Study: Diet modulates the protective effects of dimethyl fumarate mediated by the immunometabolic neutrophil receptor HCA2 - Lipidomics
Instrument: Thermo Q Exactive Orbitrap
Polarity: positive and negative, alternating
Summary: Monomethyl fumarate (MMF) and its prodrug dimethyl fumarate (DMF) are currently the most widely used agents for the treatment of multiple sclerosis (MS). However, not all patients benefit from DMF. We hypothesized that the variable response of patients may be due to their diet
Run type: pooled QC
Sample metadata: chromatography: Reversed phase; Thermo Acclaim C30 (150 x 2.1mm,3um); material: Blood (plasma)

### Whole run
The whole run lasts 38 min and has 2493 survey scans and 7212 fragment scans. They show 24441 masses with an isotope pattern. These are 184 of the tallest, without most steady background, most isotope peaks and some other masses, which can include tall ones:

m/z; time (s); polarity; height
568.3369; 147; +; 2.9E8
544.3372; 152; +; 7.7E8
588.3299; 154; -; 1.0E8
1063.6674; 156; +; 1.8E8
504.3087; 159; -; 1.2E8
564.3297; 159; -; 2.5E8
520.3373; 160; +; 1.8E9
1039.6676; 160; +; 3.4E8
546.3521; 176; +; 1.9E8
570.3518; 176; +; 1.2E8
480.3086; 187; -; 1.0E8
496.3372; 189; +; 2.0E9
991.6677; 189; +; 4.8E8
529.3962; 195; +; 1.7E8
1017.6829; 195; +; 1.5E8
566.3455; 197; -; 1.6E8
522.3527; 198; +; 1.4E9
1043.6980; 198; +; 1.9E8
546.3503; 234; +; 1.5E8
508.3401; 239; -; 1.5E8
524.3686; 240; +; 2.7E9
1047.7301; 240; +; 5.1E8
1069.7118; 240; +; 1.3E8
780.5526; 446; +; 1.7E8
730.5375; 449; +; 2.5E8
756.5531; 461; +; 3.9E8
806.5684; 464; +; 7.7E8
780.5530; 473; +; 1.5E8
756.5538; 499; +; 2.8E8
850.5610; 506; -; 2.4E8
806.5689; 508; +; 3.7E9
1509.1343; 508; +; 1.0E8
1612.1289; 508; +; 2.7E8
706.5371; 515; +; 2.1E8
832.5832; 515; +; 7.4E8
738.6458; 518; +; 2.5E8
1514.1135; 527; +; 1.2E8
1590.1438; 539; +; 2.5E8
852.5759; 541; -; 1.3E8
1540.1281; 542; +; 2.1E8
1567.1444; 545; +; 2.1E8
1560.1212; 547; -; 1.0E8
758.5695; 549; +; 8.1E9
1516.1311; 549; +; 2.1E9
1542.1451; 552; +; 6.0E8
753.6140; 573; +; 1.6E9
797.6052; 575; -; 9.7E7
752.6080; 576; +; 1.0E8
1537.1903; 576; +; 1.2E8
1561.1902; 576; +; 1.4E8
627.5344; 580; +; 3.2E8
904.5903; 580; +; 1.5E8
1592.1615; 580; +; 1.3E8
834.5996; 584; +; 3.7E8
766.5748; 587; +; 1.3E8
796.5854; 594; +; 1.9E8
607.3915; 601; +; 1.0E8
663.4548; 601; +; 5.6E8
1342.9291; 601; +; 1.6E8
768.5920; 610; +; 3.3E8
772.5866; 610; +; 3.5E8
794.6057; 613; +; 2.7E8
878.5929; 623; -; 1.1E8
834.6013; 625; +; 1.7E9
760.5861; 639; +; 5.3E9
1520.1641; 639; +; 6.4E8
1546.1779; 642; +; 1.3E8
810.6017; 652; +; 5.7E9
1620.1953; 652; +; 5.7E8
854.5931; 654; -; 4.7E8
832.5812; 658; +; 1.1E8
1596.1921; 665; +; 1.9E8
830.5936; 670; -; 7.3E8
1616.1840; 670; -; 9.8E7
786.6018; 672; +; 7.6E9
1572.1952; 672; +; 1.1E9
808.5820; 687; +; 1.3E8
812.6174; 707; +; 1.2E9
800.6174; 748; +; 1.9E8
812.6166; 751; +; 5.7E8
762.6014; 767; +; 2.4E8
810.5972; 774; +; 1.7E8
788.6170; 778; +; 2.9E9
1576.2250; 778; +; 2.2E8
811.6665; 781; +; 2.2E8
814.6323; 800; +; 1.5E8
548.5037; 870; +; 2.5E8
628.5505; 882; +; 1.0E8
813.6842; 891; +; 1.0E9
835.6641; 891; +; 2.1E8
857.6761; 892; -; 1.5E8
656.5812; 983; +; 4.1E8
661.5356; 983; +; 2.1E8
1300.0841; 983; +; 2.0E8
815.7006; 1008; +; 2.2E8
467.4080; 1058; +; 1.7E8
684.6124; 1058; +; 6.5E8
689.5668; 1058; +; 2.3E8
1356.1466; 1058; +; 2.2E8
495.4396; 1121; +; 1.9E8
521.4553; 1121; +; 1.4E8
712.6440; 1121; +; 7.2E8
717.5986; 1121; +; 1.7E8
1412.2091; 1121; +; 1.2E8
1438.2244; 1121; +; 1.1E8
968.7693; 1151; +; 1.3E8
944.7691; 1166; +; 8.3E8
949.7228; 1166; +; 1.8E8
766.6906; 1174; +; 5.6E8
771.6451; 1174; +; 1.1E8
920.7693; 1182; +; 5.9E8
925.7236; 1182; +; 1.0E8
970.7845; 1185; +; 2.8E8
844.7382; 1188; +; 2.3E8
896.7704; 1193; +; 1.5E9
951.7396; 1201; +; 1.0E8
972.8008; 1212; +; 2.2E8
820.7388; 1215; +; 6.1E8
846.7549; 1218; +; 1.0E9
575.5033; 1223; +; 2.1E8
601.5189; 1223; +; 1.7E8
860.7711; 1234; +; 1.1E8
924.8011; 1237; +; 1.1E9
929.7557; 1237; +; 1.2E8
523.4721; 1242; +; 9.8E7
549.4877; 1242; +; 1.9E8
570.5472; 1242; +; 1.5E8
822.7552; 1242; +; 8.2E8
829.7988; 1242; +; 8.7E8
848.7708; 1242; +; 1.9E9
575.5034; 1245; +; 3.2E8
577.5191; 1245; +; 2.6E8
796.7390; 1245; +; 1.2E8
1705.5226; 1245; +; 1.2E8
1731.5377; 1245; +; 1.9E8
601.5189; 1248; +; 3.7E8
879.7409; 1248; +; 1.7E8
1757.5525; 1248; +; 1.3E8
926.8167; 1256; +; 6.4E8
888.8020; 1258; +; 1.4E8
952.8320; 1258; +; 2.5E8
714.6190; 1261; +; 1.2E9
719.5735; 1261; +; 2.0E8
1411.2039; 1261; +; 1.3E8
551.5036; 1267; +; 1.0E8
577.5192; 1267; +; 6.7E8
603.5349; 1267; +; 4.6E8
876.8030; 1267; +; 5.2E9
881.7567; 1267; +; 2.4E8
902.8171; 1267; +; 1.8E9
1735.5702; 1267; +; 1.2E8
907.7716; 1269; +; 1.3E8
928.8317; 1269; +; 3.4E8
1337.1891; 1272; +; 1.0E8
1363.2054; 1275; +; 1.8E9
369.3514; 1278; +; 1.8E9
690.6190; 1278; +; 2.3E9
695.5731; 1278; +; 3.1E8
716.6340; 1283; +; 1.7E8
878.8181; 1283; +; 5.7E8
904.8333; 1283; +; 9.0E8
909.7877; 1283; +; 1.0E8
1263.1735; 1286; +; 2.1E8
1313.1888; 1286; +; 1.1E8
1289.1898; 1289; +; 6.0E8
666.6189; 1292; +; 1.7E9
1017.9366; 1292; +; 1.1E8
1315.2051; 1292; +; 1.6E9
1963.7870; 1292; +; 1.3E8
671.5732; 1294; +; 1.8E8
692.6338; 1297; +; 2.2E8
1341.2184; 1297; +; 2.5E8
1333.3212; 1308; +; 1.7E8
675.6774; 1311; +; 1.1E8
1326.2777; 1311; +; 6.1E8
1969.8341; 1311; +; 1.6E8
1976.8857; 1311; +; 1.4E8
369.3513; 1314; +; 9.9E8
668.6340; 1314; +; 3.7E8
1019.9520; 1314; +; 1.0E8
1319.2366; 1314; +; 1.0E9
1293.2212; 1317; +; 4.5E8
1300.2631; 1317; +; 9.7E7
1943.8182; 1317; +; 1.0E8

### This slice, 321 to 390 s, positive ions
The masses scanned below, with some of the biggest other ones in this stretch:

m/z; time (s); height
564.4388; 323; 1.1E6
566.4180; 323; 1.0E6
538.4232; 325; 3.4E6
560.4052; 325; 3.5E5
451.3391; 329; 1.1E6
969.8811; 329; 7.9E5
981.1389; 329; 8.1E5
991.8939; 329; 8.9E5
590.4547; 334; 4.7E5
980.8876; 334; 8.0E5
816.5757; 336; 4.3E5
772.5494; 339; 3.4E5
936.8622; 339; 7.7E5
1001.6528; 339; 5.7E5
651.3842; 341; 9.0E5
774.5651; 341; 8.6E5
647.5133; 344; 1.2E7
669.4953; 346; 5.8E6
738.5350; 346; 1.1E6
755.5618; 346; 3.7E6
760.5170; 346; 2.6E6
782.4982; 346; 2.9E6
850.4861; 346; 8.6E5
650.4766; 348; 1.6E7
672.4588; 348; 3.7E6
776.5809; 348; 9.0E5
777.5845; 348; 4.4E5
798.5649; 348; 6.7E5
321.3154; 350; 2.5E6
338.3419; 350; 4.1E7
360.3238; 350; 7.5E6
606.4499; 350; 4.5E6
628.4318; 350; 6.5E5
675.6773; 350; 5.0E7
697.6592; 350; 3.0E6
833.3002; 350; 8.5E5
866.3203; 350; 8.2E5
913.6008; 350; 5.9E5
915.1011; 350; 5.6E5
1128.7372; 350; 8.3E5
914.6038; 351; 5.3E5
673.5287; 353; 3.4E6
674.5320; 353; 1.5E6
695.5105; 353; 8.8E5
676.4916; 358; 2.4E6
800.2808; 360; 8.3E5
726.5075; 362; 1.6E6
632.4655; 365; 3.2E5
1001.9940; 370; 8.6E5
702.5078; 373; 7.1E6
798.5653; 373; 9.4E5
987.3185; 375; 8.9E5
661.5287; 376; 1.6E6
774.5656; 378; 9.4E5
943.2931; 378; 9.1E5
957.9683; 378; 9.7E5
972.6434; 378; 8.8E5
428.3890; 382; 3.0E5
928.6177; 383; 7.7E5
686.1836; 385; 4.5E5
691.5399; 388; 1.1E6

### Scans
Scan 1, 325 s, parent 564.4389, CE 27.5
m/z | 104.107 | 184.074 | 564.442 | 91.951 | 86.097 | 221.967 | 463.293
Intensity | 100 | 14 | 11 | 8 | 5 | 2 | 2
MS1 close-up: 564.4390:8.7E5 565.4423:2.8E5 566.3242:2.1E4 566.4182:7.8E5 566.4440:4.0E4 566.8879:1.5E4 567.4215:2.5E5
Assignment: Likely formula C30H62NO6P ([M+H]+, ion C30H63NO6P+). Estimated probability 0.93.
Annotated peaks: 86.097 C5H12N+ | 104.107 C5H14NO+ | 184.074 C5H15NO4P+ | 564.442 precursor

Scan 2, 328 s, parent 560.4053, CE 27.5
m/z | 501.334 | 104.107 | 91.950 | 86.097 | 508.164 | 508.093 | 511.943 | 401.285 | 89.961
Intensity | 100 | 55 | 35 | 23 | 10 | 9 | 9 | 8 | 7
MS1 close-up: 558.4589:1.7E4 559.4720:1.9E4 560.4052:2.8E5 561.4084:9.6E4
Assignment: Probably LPC O-20:0, C28H60NO6P, as [M+Na]+. Estimated probability 0.74.
Annotated peaks: 86.097 C5H12N+ | 104.107 C5H14NO+ | 501.334 C25H51NaO6P+ loss of C3H9N

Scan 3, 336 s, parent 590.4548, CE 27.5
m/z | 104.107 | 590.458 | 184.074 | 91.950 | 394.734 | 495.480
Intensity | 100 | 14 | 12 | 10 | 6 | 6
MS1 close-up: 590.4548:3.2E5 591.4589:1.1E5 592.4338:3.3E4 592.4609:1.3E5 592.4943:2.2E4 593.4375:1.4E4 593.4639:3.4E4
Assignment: A weak lead: LPC O-24:2, C32H64NO6P, [M+H]+. Estimated probability 0.67.
Annotated peaks: 104.107 C5H14NO+ | 184.074 C5H15NO4P+ | 495.480 C32H63O3+ loss of H2NO3P | 590.458 precursor

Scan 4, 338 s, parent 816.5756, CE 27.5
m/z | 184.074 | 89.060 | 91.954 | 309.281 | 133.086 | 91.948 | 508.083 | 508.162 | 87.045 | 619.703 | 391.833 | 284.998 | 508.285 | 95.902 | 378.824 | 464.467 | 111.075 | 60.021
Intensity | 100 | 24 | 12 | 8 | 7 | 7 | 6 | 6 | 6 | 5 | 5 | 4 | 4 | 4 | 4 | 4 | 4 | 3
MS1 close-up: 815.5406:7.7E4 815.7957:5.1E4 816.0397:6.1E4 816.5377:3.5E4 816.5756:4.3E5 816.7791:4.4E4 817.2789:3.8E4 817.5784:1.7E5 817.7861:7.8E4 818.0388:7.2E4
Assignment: Tentative composition C44H83NO10P+. Another ion of the same compound would help confirm this. Estimated probability 0.54.
Annotated peaks: 87.045 C4H7O2+ | 184.074 C5H15NO4P+ | 309.281 C20H37O2+

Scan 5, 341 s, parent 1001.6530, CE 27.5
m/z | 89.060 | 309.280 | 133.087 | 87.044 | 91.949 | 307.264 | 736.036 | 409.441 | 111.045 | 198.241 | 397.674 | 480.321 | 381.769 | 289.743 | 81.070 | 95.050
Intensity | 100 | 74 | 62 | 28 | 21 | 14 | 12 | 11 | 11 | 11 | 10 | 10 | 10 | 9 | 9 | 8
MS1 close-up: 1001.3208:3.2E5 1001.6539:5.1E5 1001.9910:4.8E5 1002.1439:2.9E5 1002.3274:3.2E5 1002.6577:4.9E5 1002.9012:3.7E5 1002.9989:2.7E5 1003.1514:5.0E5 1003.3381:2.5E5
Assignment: Low-mass fragments fit 89.060 C4H9O2+, 87.044 C4H7O2+, 81.070 C6H9+. Often a marker: 89.060 (polyethylene glycol unit); isomers are possible. No confident formula. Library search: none. The spectrum may be mixed.

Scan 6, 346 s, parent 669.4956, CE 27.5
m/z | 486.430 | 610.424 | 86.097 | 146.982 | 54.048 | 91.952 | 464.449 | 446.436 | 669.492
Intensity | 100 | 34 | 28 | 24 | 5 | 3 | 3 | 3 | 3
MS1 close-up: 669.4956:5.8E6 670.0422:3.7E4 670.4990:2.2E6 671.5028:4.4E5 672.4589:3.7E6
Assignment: A weak lead: SM 30:1;O2, C35H71N2O6P, [M+Na]+. Estimated probability 0.53.
Annotated peaks: 86.097 C5H12N+ | 146.982 C2H5NaO4P+ | 610.424 C32H62NNaO6P+ loss of C3H9N | 669.492 precursor

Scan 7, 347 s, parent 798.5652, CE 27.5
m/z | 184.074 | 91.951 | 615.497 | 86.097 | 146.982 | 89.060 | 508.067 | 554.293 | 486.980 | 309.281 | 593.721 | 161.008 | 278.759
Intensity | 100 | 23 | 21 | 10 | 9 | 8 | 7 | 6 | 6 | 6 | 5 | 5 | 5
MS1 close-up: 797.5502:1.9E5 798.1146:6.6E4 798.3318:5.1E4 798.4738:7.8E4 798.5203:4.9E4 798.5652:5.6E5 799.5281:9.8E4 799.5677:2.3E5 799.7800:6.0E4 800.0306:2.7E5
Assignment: Probably PC 36:4;O, C44H80NO9P, as [M+H]+. Estimated probability 0.83.
Annotated peaks: 86.097 C5H12N+ | 161.008 C5H5O6+ | 184.074 C5H15NO4P+ | 309.281 C20H37O2+ | 615.497 C39H67O5+

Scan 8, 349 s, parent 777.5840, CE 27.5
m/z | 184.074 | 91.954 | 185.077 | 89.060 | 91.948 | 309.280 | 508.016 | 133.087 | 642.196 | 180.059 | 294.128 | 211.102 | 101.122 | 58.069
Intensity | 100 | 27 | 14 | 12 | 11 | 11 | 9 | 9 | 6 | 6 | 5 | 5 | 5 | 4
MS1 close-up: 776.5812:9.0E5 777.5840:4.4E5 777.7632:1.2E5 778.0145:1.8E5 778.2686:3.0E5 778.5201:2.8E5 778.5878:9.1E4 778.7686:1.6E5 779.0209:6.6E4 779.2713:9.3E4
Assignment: A weak lead: PC 34:1;O, C42H82NO9P, [M+H]+. The selected precursor is its M+1 isotope peak. Estimated probability 0.62.

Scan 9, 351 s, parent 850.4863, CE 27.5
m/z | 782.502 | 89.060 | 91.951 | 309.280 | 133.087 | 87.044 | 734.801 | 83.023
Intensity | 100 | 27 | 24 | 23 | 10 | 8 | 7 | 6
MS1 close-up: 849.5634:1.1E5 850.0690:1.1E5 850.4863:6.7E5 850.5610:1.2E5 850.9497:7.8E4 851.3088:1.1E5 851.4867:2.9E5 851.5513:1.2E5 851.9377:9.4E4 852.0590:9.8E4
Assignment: Low-mass fragments fit 89.060 C4H9O2+, 87.044 C4H7O2+. Often a marker: 89.060 (polyethylene glycol unit); isomers are possible. No confident formula. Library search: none.

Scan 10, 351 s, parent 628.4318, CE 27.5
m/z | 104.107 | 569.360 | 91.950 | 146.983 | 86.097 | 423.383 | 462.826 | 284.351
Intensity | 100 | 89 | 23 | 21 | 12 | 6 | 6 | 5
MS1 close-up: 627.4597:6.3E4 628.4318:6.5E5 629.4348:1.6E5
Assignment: Probably LPC 24:1, C32H64NO7P, as [M+Na]+. Estimated probability 0.89.
Annotated peaks: 86.097 C5H12N+ | 104.107 C5H14NO+ | 146.983 C2H5NaO4P+ | 569.360 C29H55NaO7P+ loss of C3H9N

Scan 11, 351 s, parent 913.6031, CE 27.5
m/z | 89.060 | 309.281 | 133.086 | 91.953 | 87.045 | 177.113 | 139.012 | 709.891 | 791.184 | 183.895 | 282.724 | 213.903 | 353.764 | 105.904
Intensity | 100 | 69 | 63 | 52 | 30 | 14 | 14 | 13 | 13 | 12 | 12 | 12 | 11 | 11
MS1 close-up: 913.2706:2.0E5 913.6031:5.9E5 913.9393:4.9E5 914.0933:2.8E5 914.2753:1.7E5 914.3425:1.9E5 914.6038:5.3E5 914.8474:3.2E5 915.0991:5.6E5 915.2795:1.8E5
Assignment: Low-mass fragments fit 89.060 C4H9O2+, 87.045 C4H7O2+. Often a marker: 89.060 (polyethylene glycol unit); isomers are possible. No confident formula. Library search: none. The spectrum may be mixed.

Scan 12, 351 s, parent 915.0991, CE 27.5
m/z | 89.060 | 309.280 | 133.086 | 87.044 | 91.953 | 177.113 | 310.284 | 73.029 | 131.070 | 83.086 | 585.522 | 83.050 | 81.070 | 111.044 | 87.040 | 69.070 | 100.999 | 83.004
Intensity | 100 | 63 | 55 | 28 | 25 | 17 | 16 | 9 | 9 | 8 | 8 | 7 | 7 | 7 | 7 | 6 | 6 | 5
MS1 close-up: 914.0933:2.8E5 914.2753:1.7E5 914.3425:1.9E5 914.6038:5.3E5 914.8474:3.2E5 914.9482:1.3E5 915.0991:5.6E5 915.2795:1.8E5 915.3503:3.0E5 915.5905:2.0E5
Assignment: Low-mass fragments fit 89.060 C4H9O2+, 87.044 C4H7O2+, 83.086 C6H11+, 81.070 C6H9+, 73.029 C3H5O2+, 69.070 C5H9+. Often a marker: 89.060 (polyethylene glycol unit); isomers are possible. No confident formula. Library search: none. The spectrum may be mixed.

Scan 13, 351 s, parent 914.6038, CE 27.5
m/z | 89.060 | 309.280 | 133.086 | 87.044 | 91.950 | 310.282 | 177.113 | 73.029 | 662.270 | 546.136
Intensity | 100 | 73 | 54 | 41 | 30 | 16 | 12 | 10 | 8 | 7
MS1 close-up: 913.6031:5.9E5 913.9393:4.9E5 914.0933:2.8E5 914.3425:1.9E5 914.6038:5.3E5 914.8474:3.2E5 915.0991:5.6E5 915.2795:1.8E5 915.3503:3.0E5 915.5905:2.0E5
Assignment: Low-mass fragments fit 89.060 C4H9O2+, 87.044 C4H7O2+, 73.029 C3H5O2+. Often a marker: 89.060 (polyethylene glycol unit); isomers are possible. No confident formula. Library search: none. The spectrum may be mixed.

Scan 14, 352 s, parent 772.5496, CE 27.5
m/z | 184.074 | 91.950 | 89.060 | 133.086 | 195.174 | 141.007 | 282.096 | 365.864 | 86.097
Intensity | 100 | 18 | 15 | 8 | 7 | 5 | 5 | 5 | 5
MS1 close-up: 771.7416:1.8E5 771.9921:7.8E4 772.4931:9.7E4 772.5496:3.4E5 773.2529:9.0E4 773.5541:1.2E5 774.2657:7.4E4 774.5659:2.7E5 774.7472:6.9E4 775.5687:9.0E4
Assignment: Probably PC 34:3;O, C42H78NO9P, as [M+H]+. A better scan would help confirm this. Estimated probability 0.77.
Annotated peaks: 86.097 C5H12N+ | 184.074 C5H15NO4P+ | 195.174 C13H23O+

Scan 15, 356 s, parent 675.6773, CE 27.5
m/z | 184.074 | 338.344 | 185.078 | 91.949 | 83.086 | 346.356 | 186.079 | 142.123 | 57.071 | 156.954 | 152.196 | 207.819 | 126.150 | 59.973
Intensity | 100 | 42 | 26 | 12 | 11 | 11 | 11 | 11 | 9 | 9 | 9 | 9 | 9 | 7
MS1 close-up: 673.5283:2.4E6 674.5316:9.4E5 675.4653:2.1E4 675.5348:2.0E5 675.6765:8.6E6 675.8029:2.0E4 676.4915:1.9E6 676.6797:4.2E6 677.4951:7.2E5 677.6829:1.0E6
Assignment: Low-mass fragments fit 83.086 C6H11+, 57.071 C4H9+. No confident formula. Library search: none.

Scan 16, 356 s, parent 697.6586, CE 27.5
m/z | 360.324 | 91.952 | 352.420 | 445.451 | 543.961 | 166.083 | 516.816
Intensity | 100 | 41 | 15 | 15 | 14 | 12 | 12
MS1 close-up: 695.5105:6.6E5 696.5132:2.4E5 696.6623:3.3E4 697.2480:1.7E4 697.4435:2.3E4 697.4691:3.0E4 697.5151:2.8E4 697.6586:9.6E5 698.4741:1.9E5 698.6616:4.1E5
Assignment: Tentative composition C44H86N2NaO2+. Another ion of the same compound would help confirm this. Estimated probability 0.55.
Annotated peaks: 360.324 C22H43NNaO+

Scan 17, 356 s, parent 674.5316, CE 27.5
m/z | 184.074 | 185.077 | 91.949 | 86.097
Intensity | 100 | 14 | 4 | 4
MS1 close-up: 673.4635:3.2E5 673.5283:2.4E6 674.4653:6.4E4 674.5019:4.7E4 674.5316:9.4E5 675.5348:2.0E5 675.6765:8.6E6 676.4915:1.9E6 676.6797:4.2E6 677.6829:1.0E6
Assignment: [M+H]+ of SM 32:2;O2, C37H73N2O6P. The selected precursor is its M+1 isotope peak. Estimated probability 0.93.

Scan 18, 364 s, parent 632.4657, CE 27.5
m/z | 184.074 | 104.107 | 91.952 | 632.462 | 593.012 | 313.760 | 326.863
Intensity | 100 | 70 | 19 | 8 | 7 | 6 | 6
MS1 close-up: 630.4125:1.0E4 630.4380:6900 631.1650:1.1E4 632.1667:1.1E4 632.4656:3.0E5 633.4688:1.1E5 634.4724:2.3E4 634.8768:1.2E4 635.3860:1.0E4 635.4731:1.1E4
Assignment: Likely formula C34H66NO7P ([M+H]+, ion C34H67NO7P+). Estimated probability 0.86. Class: Glycerophospholipids.
Annotated peaks: 104.107 C5H14NO+ | 184.074 C5H15NO4P+ | 632.462 precursor

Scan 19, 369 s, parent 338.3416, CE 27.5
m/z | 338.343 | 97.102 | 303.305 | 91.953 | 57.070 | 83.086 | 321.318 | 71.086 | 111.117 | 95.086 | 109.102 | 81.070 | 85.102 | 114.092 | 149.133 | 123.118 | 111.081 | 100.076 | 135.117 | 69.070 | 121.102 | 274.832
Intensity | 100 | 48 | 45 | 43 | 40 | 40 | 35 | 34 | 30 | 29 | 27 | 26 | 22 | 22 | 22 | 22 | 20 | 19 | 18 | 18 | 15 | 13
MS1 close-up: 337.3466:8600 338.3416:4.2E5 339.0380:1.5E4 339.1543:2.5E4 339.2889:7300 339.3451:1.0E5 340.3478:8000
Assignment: Probably FA 22:1 amide, C22H43NO, as [M+H]+. Estimated probability 0.81.
Annotated peaks: 57.070 C4H9+ | 69.070 C5H9+ | 71.086 C5H11+ | 81.070 C6H9+ | 83.086 C6H11+ | 85.102 C6H13+ | 95.086 C7H11+ | 97.102 C7H13+ | 100.076 C5H10NO+ | 109.102 C8H13+ | 111.081 C7H11O+ | 111.117 C8H15+ | 114.092 C6H12NO+ | 121.102 C9H13+ | 123.118 C9H15+ | 135.117 C10H15+ | 149.133 C11H17+ | 303.305 C22H39+ loss of H2O + NH3 | 321.318 C22H41O+ loss of NH3 | 338.343 precursor

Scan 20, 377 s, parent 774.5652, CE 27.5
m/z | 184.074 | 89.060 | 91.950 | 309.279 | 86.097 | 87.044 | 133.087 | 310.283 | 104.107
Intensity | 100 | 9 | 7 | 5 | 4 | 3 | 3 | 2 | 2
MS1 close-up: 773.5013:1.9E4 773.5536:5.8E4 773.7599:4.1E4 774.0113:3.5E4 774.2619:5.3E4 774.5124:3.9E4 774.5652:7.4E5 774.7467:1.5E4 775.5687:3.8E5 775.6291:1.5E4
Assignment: Tentative composition C42H81NO9P+. Estimated probability 0.71. Class: Glycerophospholipids.
Annotated peaks: 86.097 C5H12N+ | 184.074 C5H15NO4P+ | 309.279 C20H37O2+

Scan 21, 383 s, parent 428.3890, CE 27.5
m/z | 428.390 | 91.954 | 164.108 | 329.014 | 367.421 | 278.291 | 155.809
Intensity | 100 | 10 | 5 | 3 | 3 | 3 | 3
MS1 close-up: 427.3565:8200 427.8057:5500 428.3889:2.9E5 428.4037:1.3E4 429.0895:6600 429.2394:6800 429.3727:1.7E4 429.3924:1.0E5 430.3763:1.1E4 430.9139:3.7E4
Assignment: Tentative composition C29H50NO+. Another ion of the same compound would help confirm this.

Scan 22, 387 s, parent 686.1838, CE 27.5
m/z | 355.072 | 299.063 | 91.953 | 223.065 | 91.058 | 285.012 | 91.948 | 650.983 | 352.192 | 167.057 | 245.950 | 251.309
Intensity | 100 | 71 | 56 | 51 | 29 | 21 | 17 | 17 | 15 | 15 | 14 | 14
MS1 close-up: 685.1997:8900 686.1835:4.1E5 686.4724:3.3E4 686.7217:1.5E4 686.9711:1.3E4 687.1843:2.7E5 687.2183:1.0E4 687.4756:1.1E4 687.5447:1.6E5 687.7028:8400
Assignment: Likely siloxane background ion. Estimated probability 0.95.

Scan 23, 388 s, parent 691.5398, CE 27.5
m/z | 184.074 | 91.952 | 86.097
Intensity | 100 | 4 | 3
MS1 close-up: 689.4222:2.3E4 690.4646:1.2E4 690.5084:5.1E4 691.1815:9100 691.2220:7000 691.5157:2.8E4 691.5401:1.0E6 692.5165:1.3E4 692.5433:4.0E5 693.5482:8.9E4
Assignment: Likely formula C37H75N2O7P ([M+H]+, ion C37H76N2O7P+). Estimated probability 0.79.
Annotated peaks: 184.074 C5H15NO4P+

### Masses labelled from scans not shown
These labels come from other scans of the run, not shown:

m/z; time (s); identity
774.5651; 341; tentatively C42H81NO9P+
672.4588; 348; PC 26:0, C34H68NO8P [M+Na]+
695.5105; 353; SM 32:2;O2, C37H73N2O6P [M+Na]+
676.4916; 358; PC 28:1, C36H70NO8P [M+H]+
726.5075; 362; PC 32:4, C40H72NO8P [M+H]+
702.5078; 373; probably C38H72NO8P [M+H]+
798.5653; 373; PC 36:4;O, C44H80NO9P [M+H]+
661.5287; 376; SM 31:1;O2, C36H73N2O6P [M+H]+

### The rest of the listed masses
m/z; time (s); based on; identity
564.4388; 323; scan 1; probably C30H62NO6P [M+H]+
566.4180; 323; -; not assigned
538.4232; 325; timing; probably [M+H]+ of the molecule that gives 560.4052 (likely LPC O-20:0)
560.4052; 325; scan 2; likely LPC O-20:0, C28H60NO6P [M+Na]+
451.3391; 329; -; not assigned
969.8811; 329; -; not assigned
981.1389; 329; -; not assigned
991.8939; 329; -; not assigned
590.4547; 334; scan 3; tentatively LPC O-24:2, C32H64NO6P [M+H]+
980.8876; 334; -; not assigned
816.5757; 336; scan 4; tentatively C44H83NO10P+
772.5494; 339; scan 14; likely PC 34:3;O, C42H78NO9P [M+H]+
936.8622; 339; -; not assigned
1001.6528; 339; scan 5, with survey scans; probably an isotope peak of 1001.3216
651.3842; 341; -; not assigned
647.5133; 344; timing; probably [M+H]+ of the molecule that gives 669.4953 (tentatively SM 30:1;O2)
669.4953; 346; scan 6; tentatively SM 30:1;O2, C35H71N2O6P [M+Na]+
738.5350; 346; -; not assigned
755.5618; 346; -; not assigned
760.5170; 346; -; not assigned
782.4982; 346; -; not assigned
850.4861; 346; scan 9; not assigned
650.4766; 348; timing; probably [M+H]+ of the molecule that gives 672.4588 (PC 26:0)
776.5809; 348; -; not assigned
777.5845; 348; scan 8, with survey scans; probably an isotope peak of 776.5809
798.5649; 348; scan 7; likely PC 36:4;O, C44H80NO9P [M+H]+
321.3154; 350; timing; probably [M+H-NH3]+ of the molecule that gives 338.3419 (likely FA 22:1 amide), usually a lab contaminant
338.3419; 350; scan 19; likely FA 22:1 amide, C22H43NO [M+H]+, usually a lab contaminant
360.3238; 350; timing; probably [M+Na]+ of the molecule that gives 338.3419 (likely FA 22:1 amide), usually a lab contaminant
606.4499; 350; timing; probably [M+H]+ of the molecule that gives 628.4318 (likely LPC 24:1)
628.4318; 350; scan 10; likely LPC 24:1, C32H64NO7P [M+Na]+
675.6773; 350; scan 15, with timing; probably [2M+H]+ of the molecule that gives 338.3419 (likely FA 22:1 amide), usually a lab contaminant
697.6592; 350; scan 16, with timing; probably [2M+Na]+ of the molecule that gives 338.3419 (likely FA 22:1 amide), usually a lab contaminant
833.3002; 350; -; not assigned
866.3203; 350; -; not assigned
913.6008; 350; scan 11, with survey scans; probably an isotope peak of 913.2693
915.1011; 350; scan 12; not assigned
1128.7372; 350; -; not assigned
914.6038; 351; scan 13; not assigned
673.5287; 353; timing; probably [M+H]+ of the molecule that gives 695.5105 (SM 32:2;O2)
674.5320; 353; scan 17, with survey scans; probably an isotope peak of 673.5287
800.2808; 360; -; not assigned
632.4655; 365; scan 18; probably C34H66NO7P [M+H]+
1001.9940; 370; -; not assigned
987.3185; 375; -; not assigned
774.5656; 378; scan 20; tentatively C42H81NO9P+
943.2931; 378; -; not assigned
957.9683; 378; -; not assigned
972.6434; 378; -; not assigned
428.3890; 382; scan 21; tentatively C29H50NO+
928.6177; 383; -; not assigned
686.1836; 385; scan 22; probably a siloxane background ion
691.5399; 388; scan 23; probably C37H75N2O7P [M+H]+

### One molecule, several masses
- At 325 s, 2 masses probably come from one molecule, likely LPC O-20:0 (C28H60NO6P): 560.4052 [M+Na]+ and 538.4232 [M+H]+.
- At 346 s, 2 masses probably come from one molecule, tentatively SM 30:1;O2 (C35H71N2O6P): 669.4953 [M+Na]+ and 647.5133 [M+H]+.
- At 348 s, 2 masses probably come from one molecule, PC 26:0 (C34H68NO8P): 672.4588 [M+Na]+ and 650.4766 [M+H]+.
- At 350 s, 5 masses probably come from one molecule, likely FA 22:1 amide (C22H43NO), usually a lab contaminant: 338.3419 [M+H]+, 360.3238 [M+Na]+, 675.6773 [2M+H]+, 697.6592 [2M+Na]+ and 321.3154 [M+H-NH3]+.
- At 350 s, 2 masses probably come from one molecule, likely LPC 24:1 (C32H64NO7P): 628.4318 [M+Na]+ and 606.4499 [M+H]+.
- At 353 s, 2 masses probably come from one molecule, SM 32:2;O2 (C37H73N2O6P): 695.5105 [M+Na]+ and 673.5287 [M+H]+.